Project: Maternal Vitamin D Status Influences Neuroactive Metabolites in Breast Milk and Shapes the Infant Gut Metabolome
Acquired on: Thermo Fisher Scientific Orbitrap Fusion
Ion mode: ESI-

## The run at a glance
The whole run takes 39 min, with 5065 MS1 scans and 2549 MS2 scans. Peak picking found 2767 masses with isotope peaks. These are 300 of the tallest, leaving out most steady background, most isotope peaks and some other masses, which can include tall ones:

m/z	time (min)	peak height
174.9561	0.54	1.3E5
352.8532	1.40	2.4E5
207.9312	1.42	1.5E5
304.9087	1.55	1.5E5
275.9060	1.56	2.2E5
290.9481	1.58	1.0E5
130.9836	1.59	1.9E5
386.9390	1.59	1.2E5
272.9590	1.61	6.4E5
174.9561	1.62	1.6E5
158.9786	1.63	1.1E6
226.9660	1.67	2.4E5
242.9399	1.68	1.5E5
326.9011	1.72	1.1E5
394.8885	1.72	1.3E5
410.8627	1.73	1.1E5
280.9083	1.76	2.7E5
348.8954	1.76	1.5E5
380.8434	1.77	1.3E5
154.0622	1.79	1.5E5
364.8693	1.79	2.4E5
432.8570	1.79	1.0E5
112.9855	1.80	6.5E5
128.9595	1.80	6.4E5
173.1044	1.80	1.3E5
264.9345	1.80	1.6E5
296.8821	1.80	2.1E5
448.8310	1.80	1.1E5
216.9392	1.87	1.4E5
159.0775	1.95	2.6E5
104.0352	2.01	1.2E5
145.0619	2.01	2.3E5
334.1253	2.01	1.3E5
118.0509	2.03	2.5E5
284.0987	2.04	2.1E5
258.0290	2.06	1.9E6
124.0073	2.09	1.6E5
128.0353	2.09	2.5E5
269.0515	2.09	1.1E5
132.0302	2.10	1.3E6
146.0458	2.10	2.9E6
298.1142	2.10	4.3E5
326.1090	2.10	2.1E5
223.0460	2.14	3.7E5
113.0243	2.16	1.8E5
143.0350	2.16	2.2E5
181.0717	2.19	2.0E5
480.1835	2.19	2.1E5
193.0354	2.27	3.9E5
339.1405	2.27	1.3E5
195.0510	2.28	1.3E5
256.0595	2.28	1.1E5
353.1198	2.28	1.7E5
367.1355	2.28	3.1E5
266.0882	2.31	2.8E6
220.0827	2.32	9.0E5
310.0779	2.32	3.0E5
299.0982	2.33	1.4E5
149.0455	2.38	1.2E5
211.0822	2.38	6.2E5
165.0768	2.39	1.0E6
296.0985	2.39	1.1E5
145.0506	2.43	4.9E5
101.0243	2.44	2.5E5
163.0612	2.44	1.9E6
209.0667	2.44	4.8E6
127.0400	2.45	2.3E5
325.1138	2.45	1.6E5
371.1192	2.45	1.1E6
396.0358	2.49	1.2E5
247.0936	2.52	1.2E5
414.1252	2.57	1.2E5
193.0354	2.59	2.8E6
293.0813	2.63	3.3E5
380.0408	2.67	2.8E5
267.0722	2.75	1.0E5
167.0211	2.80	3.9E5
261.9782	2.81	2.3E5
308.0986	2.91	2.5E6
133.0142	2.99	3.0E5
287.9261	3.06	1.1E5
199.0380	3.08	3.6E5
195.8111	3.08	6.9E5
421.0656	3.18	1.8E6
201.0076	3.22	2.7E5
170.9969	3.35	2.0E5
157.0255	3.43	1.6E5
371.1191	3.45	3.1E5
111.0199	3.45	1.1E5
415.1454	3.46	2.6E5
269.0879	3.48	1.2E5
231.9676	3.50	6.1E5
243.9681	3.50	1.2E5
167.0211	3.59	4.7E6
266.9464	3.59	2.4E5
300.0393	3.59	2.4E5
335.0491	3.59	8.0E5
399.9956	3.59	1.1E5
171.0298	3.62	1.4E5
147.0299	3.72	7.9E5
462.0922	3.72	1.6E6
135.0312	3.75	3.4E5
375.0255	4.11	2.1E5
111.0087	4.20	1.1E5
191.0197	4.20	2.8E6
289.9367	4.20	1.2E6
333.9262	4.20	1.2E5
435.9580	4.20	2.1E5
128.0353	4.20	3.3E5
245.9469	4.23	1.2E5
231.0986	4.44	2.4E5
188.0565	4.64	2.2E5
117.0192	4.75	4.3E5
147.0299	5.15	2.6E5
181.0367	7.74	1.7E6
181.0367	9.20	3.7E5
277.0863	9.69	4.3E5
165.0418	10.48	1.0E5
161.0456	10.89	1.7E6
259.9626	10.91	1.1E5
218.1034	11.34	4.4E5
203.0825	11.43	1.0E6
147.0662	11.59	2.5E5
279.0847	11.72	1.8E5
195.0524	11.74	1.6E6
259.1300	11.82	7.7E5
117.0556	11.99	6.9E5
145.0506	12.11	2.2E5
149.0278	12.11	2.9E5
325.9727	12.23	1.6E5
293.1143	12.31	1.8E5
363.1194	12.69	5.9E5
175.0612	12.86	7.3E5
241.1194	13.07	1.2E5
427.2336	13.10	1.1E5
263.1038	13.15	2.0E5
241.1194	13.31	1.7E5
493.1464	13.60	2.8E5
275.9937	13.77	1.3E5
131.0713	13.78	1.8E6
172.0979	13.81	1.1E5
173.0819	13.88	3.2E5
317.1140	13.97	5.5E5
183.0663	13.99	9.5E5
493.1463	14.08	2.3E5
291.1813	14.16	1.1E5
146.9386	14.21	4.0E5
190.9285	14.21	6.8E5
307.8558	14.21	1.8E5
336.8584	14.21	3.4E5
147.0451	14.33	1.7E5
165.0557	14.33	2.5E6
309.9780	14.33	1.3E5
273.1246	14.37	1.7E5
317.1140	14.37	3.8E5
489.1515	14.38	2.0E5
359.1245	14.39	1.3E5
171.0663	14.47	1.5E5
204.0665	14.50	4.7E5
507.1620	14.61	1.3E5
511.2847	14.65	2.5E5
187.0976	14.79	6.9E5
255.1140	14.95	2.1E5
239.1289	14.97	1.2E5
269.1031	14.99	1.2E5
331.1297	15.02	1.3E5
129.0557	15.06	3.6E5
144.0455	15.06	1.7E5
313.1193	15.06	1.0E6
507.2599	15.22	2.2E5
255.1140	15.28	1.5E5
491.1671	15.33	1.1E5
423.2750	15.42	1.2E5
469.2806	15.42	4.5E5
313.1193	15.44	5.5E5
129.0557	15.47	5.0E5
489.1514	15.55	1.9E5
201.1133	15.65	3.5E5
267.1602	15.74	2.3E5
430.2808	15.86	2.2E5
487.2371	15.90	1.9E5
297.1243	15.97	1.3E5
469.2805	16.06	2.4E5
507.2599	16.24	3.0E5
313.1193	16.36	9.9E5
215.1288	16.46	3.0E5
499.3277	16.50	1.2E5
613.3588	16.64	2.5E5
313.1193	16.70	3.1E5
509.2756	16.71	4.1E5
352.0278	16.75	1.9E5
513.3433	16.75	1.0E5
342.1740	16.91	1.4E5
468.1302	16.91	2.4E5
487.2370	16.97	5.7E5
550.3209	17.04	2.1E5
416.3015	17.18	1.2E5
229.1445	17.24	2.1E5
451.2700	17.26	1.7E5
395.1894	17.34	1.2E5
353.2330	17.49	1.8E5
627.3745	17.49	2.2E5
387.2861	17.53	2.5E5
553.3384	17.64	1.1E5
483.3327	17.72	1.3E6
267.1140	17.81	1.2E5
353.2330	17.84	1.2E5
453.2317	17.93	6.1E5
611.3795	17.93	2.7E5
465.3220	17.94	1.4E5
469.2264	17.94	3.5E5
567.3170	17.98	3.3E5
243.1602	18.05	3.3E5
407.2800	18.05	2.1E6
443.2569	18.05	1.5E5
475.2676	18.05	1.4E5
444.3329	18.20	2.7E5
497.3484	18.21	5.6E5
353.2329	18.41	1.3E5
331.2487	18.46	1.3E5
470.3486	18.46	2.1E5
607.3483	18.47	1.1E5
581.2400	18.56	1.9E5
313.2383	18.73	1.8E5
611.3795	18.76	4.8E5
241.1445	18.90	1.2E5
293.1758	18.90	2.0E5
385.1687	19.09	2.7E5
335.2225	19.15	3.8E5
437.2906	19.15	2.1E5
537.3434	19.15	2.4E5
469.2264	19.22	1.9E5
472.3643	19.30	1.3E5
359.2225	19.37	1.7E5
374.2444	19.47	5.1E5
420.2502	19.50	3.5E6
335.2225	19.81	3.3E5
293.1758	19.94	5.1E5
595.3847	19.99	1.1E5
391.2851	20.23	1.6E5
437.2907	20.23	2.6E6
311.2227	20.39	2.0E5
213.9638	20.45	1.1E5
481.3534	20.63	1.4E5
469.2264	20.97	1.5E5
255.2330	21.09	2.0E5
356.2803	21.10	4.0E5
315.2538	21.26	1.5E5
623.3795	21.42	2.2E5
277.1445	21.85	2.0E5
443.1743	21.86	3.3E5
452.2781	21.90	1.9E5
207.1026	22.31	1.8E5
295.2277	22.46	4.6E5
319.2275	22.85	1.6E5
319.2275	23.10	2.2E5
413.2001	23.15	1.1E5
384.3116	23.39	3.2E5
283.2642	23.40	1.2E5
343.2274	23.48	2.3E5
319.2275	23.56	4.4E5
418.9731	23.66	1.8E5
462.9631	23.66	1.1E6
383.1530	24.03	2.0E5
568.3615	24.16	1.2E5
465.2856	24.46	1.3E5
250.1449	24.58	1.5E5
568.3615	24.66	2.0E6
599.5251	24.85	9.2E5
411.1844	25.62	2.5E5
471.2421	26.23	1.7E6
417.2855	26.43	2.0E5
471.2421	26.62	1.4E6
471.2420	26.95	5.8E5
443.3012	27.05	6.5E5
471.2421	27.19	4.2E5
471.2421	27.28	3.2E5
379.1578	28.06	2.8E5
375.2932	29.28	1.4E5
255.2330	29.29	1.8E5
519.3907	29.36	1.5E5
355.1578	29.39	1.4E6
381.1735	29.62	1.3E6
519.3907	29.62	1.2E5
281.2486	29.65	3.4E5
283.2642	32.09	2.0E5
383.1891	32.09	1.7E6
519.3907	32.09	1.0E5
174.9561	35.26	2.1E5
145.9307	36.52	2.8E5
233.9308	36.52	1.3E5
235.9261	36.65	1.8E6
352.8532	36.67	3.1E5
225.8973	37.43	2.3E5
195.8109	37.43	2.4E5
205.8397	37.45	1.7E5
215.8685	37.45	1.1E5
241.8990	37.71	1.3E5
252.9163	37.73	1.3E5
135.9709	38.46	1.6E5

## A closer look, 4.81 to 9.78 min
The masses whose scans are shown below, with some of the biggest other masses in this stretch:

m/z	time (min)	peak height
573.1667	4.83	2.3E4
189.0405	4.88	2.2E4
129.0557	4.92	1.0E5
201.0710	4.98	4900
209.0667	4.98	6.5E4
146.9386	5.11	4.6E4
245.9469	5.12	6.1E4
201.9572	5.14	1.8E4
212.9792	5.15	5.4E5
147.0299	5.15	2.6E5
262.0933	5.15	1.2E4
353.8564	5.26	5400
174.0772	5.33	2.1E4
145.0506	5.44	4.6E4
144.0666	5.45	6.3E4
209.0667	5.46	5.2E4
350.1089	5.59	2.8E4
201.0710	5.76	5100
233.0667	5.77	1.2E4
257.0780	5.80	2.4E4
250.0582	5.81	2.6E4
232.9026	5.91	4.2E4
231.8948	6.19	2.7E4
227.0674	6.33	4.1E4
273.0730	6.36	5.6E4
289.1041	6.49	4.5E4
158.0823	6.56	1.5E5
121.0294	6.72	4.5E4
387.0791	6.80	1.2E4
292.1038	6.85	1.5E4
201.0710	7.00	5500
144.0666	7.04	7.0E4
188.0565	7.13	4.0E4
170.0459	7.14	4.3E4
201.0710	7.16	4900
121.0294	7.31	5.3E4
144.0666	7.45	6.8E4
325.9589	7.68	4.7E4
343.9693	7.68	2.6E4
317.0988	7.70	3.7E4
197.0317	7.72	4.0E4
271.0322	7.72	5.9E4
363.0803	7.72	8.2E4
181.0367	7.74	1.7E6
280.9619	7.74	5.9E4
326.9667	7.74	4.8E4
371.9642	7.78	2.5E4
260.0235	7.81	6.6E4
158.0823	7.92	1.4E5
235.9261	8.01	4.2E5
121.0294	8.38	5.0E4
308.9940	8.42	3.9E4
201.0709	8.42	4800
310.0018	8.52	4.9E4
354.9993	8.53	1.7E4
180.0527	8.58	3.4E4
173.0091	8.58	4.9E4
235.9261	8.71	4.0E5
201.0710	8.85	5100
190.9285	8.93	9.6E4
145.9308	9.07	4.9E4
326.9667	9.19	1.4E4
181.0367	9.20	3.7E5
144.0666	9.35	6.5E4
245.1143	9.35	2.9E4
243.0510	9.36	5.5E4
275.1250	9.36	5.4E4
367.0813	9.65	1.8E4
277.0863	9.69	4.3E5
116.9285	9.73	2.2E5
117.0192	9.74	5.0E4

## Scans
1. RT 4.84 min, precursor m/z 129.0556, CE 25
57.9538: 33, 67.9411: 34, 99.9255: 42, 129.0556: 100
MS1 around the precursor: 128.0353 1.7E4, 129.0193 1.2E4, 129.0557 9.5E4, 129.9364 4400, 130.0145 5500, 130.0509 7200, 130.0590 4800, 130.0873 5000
Ion formula C6H9O3-; adduct and structure open. Some main peaks are unassigned, so the spectrum may be mixed.

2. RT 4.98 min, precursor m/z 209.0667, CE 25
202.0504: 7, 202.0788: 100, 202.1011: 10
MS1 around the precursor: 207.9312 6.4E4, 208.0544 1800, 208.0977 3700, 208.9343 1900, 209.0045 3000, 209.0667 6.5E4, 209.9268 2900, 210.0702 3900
Ion formula C7H13O7-; adduct and structure open. Some main peaks are unassigned, so the spectrum may be mixed.

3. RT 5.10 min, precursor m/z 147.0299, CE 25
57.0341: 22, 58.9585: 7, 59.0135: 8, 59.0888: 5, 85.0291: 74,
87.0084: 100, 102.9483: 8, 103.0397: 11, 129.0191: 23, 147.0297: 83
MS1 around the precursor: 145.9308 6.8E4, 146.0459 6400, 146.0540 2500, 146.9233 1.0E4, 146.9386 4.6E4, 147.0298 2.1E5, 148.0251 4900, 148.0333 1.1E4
Ion formula C5H7O5-; adduct and structure open. (p = 1.00).
Peaks: 147.0297 = C5H7O5- precursor; 129.0191 = C5H5O4- (H2O lost); 103.0397 = C4H7O3- (CO2 lost); 87.0084 = C3H3O3- (C2H4O2 lost); 85.0291 = C4H5O2- (CH2O3 lost); 59.0135 = C2H3O2- (C3H4O3 lost); 57.0341 = C3H5O- (C2H2O4 lost)

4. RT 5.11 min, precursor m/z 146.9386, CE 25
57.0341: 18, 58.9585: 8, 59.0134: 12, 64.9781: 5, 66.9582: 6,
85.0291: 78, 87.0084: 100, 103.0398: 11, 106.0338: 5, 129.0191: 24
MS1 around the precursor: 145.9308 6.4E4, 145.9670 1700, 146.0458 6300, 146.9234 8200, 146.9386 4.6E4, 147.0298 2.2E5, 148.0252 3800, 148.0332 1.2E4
Unknown. The spectrum may be mixed.

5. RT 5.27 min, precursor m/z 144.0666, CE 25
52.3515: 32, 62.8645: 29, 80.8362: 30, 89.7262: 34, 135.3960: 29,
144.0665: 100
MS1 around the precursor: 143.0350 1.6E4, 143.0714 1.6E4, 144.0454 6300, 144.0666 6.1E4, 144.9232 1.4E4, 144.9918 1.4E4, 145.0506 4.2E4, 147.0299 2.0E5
Ion formula C6H10NO3-; adduct and structure open. A better scan would help confirm this.

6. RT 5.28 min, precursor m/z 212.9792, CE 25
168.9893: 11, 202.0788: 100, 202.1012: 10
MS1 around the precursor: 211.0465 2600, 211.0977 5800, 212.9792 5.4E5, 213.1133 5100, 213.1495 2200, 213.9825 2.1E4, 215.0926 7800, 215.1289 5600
Ion formula C4F7O2-; adduct and structure open. Some main peaks are unassigned, so the spectrum may be mixed.

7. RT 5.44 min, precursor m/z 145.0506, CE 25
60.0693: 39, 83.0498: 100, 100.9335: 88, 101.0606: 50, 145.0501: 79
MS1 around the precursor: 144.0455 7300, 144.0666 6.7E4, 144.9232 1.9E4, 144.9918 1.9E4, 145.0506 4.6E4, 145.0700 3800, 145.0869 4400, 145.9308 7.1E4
Ion formula C6H9O4-; adduct and structure open. (p = 0.99).
Peaks: 145.0501 = C6H9O4- precursor; 101.0606 = C5H9O2- (CO2 lost); 83.0498 = C5H7O- (CH2O3 lost)

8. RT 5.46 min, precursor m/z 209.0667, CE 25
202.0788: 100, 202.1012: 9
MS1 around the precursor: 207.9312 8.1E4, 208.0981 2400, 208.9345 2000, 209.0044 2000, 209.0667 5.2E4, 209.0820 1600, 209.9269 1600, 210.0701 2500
Ion formula C7H13O7-; adduct and structure open. Some main peaks are unassigned, so the spectrum may be mixed.

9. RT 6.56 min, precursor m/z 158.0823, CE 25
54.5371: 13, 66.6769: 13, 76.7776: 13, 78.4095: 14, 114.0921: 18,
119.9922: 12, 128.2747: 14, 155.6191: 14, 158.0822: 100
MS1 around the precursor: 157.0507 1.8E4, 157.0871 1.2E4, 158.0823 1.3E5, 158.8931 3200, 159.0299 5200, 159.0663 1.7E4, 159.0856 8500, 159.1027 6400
Ion formula C7H12NO3-; adduct and structure open. A better scan would help confirm this.

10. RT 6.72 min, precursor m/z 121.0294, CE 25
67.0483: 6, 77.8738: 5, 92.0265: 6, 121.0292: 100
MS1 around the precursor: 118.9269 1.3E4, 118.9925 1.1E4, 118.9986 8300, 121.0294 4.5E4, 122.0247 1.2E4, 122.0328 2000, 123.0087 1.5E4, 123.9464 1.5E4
Ion C7H5O2-, likely [M-H]- of C7H6O2; structure open.

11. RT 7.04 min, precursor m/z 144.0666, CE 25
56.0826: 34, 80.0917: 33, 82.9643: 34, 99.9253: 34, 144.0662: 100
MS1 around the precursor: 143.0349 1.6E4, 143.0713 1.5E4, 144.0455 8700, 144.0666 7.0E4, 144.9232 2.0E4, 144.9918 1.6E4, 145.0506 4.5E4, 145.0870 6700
Ion formula C6H10NO3-; adduct and structure open.

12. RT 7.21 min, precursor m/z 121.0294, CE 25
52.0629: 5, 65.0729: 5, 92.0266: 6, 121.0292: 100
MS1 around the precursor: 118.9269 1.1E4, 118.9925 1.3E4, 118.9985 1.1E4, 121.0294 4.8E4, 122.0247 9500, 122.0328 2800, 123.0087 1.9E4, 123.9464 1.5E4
Ion C7H5O2-, likely [M-H]- of C7H6O2; structure open.

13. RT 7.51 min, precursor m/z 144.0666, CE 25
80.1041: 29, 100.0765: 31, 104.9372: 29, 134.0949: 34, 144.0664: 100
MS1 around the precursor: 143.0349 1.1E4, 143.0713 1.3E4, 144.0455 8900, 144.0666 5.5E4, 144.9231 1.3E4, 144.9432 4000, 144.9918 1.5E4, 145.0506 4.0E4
Tentative composition C6H10NO3-.

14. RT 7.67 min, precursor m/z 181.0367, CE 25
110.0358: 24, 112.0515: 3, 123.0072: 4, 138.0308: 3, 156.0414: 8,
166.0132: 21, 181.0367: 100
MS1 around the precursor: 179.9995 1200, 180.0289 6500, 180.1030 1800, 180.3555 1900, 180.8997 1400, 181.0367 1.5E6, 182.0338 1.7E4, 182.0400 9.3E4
Ion C6H5N4O3-, likely [M-H]- of C6H6N4O3; structure open. (p = 0.99). Likely class: Imidazopyrimidines.
Peaks: 181.0367 = C6H5N4O3- precursor; 138.0308 = C5H4N3O2- (HNCO lost); 123.0072 = C4HN3O2-•; 110.0358 = C4H4N3O- (C2HNO2 lost)

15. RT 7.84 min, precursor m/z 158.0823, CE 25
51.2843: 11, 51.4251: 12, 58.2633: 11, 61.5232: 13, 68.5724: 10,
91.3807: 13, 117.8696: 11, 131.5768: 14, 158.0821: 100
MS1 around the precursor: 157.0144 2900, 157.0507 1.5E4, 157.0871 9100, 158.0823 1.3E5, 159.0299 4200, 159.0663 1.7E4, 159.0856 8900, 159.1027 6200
Tentative composition C7H12NO3-. A better scan would help confirm this.

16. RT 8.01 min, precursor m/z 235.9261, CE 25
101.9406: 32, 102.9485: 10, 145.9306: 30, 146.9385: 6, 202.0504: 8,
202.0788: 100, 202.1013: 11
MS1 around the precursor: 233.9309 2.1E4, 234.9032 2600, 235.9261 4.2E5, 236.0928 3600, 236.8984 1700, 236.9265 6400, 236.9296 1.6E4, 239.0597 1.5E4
Likely inorganic or metal-containing ion. (p = 0.80)

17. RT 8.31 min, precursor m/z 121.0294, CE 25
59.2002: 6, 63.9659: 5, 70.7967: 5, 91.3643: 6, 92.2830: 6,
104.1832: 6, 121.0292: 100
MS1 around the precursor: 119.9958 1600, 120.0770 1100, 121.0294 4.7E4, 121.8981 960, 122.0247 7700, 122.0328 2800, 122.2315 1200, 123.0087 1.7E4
Ion formula C7H5O2-; adduct and structure open. A better scan would help confirm this.

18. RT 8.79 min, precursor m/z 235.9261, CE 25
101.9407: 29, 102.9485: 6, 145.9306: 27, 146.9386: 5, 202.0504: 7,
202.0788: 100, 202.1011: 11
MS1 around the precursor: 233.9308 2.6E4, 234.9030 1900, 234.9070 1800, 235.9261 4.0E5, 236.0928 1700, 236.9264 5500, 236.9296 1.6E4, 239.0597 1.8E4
Likely inorganic or metal-containing ion. (p = 0.80)

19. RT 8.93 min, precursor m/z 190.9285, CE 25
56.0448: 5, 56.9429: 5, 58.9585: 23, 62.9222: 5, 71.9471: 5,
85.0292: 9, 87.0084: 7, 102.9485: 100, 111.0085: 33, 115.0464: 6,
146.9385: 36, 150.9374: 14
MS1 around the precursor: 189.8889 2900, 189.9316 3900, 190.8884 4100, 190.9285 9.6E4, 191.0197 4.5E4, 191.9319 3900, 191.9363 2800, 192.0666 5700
Likely inorganic or metal-containing ion. (p = 0.80)

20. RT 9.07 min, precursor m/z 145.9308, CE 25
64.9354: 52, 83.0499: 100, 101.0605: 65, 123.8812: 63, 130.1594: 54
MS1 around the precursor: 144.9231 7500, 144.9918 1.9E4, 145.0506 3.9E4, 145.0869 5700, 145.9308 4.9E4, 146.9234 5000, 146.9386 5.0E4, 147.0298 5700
Likely inorganic or metal-containing ion. A better scan would help confirm this. (p = 0.78)

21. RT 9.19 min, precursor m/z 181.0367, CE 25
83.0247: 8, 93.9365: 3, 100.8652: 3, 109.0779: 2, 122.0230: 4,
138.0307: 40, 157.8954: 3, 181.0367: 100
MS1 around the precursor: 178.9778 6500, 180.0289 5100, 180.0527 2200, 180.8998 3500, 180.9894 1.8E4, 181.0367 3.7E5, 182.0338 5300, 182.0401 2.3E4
[M-H]- of C6H6N4O3; best candidate, uncertain: 1-methyluric acid, Cn1c(=O)[nH]c2[nH]c(=O)[nH]c2c1=O. (p = 0.58). Likely class: Imidazopyrimidines.
Candidates for C6H6N4O3 [M-H]-, with the chance of each: 58% 1-methyluric acid, Cn1c(=O)[nH]c2[nH]c(=O)[nH]c2c1=O; 3% 9-Methyluric acid, Cn1c(=O)[nH]c2c(=O)[nH]c(=O)[nH]c21; 39% other
Peaks: 181.0367 = C6H5N4O3- precursor; 138.0307 = C5H4N3O2- (HNCO lost); 83.0247 = C3H3N2O- (C3H2N2O2 lost)

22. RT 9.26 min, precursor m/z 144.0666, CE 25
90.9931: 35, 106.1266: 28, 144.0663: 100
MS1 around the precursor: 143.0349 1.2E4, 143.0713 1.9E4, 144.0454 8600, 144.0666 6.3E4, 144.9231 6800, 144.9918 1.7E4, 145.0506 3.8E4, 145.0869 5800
Ion formula C6H10NO3-; adduct and structure open. A better scan would help confirm this.

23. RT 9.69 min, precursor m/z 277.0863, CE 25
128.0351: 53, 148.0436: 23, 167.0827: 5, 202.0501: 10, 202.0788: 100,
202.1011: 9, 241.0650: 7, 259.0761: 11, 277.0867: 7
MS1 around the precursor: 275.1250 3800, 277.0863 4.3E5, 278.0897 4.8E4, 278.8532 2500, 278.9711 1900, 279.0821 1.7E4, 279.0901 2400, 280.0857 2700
Neutral losses: H2O to 259.0761, C5H7NO3 to 148.0436.

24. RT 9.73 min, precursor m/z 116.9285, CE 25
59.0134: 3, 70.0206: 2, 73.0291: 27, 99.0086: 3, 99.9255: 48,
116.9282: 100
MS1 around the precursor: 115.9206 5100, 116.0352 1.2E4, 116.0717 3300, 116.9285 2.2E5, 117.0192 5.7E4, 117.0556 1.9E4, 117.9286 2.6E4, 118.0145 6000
Unassigned.

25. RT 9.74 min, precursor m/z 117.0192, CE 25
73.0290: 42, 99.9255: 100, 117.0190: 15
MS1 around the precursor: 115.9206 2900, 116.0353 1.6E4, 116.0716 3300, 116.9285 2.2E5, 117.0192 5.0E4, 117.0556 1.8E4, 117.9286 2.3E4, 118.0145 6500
Ion C4H5O4-, likely [M-H]- of C4H6O4; structure open. The spectrum may be mixed.

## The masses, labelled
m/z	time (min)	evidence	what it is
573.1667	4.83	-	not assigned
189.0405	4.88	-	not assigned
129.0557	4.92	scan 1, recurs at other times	probably C6H9O3- (the spectrum may be mixed) (perhaps background, or a peak's tail)
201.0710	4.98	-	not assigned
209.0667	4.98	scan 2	probably C7H13O7- (the spectrum may be mixed)
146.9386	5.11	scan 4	not assigned
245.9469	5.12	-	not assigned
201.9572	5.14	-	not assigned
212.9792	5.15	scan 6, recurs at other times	probably C4F7O2- (the spectrum may be mixed) (perhaps background, or a peak's tail)
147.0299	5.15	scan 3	C5H7O5-
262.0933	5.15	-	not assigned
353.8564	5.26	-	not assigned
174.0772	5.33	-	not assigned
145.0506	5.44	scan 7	C6H9O4-
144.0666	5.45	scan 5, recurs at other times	probably C6H10NO3- (perhaps background, or a peak's tail)
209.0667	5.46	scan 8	probably C7H13O7- (the spectrum may be mixed)
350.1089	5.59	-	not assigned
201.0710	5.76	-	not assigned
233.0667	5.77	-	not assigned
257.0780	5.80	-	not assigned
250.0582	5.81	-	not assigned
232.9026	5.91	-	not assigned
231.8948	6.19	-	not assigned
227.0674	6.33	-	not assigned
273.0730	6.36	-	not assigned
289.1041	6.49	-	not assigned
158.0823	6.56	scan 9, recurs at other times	probably C7H12NO3- (perhaps background, or a peak's tail)
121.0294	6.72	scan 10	probably C7H6O2 [M-H]-
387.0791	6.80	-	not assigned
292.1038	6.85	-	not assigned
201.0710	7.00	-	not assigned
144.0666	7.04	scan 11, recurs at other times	probably C6H10NO3- (perhaps background, or a peak's tail)
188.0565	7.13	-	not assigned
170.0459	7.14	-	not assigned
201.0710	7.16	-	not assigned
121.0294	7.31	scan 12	probably C7H6O2 [M-H]-
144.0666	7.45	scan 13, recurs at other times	tentatively C6H10NO3- (perhaps background, or a peak's tail)
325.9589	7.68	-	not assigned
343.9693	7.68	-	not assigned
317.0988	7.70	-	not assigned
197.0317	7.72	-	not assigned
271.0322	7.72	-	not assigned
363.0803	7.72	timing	probably [2M-H]- of the molecule that gives 181.0367 (C6H6N4O3)
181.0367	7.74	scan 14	probably C6H6N4O3 [M-H]-
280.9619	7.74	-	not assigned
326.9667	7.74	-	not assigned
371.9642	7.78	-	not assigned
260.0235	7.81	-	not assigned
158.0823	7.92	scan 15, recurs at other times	tentatively C7H12NO3- (perhaps background, or a peak's tail)
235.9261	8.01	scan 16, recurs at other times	probably an inorganic or metal-containing ion (perhaps background, or a peak's tail)
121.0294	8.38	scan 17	probably C7H5O2-
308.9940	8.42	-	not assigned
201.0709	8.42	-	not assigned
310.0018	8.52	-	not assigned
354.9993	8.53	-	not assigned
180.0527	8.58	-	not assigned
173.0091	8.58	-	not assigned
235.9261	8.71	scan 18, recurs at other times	probably an inorganic or metal-containing ion (perhaps background, or a peak's tail)
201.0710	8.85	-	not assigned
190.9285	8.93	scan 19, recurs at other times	probably an inorganic or metal-containing ion (perhaps background, or a peak's tail)
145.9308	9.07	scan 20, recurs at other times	probably an inorganic or metal-containing ion (perhaps background, or a peak's tail)
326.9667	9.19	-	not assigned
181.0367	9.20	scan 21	tentatively 1-methyluric acid, C6H6N4O3 [M-H]-
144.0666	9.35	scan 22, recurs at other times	probably C6H10NO3- (perhaps background, or a peak's tail)
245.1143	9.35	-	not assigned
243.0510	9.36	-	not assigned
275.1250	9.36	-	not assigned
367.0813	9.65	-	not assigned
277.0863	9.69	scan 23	not assigned
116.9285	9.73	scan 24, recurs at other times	not assigned (perhaps background, or a peak's tail)
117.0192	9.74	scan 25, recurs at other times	probably C4H6O4 [M-H]- (the spectrum may be mixed) (perhaps background, or a peak's tail)

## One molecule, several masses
- At 7.74 min, 2 masses probably come from one molecule, C6H6N4O3: 181.0367 [M-H]- and 363.0803 [2M-H]-.